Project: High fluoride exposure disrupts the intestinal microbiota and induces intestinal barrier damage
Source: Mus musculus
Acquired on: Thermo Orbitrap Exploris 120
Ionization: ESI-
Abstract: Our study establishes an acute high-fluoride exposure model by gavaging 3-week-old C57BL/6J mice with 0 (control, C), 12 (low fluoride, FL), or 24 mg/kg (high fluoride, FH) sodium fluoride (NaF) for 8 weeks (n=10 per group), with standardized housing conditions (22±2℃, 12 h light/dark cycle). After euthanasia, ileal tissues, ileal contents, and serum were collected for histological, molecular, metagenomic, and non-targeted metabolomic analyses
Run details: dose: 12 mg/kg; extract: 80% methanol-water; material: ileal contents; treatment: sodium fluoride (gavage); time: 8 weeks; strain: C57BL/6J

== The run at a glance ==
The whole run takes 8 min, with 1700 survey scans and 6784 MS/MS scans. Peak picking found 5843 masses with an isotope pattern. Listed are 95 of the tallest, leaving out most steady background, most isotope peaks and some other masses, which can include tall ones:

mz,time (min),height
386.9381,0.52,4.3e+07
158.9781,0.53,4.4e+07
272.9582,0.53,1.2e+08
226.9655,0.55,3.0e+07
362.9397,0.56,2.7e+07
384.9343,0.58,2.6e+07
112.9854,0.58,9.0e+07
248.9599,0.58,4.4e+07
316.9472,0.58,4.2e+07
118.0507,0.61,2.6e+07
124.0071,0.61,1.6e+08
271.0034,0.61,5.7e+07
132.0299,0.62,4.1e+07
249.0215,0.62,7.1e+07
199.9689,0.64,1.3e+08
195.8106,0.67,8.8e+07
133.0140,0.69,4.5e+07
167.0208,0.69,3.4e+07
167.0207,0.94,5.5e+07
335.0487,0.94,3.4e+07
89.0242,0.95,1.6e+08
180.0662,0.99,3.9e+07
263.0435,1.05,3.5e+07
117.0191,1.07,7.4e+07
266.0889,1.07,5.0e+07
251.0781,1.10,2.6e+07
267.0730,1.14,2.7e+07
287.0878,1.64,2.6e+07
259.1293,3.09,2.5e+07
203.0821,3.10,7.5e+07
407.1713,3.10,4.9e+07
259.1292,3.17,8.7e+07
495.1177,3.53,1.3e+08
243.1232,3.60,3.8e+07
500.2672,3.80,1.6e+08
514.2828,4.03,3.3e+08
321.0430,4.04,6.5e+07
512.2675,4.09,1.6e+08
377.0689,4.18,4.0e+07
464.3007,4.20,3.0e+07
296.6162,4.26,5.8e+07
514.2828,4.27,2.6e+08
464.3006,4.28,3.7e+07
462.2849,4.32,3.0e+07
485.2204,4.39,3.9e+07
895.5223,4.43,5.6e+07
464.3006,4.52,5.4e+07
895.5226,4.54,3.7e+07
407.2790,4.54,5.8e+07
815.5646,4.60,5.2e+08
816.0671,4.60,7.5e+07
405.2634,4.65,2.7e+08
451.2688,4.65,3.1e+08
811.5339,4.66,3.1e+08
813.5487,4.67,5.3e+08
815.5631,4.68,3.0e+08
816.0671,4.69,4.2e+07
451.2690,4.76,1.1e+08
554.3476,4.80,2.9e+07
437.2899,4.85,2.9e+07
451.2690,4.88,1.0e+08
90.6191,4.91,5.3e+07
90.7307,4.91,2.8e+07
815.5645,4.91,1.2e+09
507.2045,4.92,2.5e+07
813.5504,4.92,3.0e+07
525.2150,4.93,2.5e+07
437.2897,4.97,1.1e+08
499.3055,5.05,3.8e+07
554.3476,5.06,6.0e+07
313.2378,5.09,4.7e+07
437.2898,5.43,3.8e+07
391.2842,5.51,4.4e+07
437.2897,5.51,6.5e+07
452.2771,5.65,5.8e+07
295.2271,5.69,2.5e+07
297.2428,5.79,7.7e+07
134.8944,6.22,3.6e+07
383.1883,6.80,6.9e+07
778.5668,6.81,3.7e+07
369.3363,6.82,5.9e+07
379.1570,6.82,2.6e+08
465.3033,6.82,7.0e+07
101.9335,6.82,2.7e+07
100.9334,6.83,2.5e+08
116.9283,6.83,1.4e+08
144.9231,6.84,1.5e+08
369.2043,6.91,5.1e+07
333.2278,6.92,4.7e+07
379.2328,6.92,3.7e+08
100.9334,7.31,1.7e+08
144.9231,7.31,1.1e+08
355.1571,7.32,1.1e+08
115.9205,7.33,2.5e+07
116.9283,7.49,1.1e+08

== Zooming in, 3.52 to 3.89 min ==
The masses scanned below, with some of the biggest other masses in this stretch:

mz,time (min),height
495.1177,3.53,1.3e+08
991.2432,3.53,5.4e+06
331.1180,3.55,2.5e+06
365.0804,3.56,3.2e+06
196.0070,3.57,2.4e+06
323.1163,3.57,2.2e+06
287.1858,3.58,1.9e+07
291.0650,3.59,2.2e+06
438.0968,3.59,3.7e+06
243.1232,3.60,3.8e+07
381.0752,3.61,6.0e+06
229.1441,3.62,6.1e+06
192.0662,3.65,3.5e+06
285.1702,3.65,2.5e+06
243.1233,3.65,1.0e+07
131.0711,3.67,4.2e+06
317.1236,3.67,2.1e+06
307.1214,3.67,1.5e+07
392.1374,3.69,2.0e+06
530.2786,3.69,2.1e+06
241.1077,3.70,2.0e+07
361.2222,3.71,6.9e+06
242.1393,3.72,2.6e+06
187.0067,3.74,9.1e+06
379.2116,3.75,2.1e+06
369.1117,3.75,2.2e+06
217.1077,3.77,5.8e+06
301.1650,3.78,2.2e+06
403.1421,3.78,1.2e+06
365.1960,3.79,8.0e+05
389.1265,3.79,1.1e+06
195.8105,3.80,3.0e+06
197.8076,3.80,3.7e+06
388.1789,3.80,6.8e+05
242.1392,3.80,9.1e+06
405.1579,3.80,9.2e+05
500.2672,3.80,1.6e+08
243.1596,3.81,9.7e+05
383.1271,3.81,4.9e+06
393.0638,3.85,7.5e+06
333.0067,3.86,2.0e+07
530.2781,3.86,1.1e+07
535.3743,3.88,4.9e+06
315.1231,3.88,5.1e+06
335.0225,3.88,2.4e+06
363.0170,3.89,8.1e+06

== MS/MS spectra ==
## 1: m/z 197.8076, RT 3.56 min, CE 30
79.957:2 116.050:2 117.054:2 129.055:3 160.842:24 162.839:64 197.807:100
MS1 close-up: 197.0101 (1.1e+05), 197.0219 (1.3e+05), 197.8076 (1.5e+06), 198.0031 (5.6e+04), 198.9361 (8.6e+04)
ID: Likely inorganic or metal-containing ion. This scan alone may not settle the call. Estimated probability 0.78.

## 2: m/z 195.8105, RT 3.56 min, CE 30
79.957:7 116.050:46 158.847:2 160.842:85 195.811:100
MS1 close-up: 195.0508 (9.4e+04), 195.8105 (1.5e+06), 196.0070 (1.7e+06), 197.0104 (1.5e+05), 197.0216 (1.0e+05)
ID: Likely inorganic or metal-containing ion. Estimated probability 0.65. The spectrum may be mixed.

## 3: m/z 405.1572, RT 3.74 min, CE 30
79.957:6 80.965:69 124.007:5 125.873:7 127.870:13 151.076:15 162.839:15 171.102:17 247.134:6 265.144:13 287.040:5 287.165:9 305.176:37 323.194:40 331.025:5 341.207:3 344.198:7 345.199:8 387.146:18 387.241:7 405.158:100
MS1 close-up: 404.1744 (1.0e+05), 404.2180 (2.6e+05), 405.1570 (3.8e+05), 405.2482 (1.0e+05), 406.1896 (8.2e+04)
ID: Tentative composition C18H29O8S-. May be an in-source fragment. Estimated probability 0.54.

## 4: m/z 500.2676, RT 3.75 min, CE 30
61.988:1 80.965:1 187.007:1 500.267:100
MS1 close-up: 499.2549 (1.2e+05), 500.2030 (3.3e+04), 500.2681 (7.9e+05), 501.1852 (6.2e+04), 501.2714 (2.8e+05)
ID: Tentative composition C25H42NO7S-. This scan alone may not settle the call. Estimated probability 0.73.

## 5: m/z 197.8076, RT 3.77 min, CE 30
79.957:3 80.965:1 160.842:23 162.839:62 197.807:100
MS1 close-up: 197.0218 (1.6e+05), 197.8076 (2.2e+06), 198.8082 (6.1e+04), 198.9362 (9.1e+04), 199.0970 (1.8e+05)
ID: Likely inorganic or metal-containing ion. This scan alone may not settle the call. Estimated probability 0.78.

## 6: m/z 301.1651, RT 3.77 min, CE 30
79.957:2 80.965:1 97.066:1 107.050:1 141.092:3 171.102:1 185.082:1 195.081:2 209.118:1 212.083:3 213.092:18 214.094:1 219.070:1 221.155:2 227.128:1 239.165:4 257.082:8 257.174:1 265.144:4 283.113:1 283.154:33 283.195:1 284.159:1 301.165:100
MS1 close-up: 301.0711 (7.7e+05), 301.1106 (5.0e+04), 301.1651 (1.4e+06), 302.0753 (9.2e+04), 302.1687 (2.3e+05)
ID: C15H25O6-; most likely C15H26O6 as [M-H]-. No structure assigned. Estimated probability 0.96.

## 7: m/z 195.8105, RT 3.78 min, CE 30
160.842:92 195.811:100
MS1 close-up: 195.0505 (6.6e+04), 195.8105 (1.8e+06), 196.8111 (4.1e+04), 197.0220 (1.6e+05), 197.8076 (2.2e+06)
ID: Likely inorganic or metal-containing ion. This scan alone may not settle the call. Estimated probability 0.73.

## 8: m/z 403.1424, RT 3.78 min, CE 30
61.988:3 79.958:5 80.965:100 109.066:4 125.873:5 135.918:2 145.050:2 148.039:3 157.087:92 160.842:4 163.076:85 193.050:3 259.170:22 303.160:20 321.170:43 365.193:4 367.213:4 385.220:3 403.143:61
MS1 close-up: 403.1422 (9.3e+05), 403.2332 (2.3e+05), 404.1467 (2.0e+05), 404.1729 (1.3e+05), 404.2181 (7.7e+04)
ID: Best formula C18H28O8S as [M-H]-; not identified further.

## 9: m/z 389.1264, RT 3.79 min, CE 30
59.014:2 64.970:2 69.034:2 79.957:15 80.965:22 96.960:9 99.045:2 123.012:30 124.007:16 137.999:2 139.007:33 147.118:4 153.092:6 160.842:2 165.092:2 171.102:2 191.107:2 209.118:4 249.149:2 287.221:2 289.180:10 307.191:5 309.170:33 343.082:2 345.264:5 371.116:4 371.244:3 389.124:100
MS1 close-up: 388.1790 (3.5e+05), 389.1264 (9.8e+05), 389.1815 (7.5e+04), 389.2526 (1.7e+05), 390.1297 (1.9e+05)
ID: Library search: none. Formula candidates: C17H25O8S-, score 0.68. Neutral losses: H2O to 371.116, SO3 to 309.170.

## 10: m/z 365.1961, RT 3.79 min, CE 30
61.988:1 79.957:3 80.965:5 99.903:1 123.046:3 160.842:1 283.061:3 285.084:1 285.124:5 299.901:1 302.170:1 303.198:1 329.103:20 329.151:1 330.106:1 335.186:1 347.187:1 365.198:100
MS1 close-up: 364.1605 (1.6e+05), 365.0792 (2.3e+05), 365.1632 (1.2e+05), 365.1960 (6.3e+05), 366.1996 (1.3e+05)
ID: Tentative composition C20H29O6-. This ion alone may not settle the call.

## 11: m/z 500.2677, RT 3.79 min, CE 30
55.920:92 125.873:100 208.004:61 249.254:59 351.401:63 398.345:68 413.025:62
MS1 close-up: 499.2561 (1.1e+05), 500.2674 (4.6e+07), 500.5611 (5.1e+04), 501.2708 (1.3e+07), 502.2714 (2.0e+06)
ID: Tentative composition C25H42NO7S-. This scan alone may not settle the call. Some main peaks are unassigned, so the spectrum may be mixed.

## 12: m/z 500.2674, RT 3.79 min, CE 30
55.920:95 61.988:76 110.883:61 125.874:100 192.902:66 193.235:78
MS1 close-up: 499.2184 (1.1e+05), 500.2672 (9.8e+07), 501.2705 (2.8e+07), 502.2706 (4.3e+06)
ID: Tentative composition C25H42NO7S-. This scan alone may not settle the call. Some main peaks are unassigned, so the spectrum may be mixed.

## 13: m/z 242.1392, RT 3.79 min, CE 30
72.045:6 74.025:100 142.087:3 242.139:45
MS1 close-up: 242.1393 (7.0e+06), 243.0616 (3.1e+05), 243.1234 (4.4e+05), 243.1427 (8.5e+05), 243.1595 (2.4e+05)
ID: C12H20NO4-; most likely C12H21NO4 as [M-H]-. No structure assigned. Estimated probability 0.98. Likely class: Carboxylic acids and derivatives.

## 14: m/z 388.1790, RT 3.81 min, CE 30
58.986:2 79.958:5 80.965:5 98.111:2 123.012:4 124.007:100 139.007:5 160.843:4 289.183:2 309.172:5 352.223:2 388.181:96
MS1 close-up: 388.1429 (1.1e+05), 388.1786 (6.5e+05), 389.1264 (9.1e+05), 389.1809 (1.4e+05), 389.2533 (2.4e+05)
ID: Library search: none. Formula candidates: C18H30NO6S-, score 0.73. The first would be C18H31NO6S as [M-H]-.

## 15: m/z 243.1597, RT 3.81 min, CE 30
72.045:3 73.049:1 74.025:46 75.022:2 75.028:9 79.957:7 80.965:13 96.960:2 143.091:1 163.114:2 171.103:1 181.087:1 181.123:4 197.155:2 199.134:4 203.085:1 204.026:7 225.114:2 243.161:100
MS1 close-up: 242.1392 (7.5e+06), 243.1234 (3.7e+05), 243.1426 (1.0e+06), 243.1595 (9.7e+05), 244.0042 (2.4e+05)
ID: Tentative composition C13H23O4-. The spectrum may be mixed.

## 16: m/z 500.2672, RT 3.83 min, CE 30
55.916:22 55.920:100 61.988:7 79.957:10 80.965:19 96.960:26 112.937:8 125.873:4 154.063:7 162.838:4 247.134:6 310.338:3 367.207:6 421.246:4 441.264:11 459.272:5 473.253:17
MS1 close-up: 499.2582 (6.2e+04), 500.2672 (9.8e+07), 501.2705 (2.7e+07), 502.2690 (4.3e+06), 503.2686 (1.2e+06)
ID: Tentative composition C25H42NO7S-. This scan alone may not settle the call. Some main peaks are unassigned, so the spectrum may be mixed.

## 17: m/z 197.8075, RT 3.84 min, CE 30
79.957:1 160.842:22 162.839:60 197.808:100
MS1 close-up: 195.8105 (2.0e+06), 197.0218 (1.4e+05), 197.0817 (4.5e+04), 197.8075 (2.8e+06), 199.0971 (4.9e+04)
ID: Likely inorganic or metal-containing ion. This scan alone may not settle the call. Estimated probability 0.78.

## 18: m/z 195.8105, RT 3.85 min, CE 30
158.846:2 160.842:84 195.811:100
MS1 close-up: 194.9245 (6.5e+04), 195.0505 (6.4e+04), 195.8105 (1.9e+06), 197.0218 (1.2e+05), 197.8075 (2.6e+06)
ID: Likely inorganic or metal-containing ion. This scan alone may not settle the call. Estimated probability 0.76.

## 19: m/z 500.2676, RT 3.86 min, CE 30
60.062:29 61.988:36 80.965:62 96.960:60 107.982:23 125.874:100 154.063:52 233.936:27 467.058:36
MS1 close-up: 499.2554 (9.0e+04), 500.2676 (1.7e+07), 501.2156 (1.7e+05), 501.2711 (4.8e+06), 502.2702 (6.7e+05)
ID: Tentative composition C25H42NO7S-. This scan alone may not settle the call. Some main peaks are unassigned, so the spectrum may be mixed.

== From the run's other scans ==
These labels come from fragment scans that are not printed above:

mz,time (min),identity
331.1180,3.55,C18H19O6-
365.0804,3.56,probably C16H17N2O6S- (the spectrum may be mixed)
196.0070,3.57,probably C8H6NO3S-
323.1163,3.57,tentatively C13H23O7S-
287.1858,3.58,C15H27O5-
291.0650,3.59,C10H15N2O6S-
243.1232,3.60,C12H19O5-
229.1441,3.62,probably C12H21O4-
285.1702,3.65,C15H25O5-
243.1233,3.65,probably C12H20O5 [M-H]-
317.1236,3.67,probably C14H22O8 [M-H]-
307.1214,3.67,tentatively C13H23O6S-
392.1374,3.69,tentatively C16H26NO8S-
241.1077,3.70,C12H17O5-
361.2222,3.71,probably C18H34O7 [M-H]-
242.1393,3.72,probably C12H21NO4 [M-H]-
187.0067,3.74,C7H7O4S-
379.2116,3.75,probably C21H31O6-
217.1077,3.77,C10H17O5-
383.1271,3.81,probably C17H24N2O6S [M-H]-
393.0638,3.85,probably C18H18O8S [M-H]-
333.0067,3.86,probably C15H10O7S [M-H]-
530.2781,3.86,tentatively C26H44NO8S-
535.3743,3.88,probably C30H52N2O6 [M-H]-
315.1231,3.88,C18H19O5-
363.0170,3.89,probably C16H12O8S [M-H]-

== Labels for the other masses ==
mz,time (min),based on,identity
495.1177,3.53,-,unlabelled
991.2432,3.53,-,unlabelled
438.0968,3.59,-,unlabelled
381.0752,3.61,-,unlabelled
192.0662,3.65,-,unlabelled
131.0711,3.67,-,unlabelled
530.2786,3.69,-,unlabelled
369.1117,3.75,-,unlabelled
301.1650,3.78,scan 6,probably C15H26O6 [M-H]-
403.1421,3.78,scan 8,probably C18H28O8S [M-H]-
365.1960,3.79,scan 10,tentatively C20H29O6-
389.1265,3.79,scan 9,unlabelled
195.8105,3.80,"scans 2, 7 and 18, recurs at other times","probably an inorganic or metal-containing ion (perhaps background, or a peak's tail)"
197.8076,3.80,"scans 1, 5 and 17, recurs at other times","probably an inorganic or metal-containing ion (perhaps background, or a peak's tail)"
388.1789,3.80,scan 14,unlabelled
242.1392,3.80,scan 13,probably C12H21NO4 [M-H]-
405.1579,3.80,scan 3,tentatively C18H29O8S-
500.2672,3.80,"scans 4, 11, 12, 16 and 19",tentatively C25H42NO7S-
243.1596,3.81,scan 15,tentatively C13H23O4- (the spectrum may be mixed)
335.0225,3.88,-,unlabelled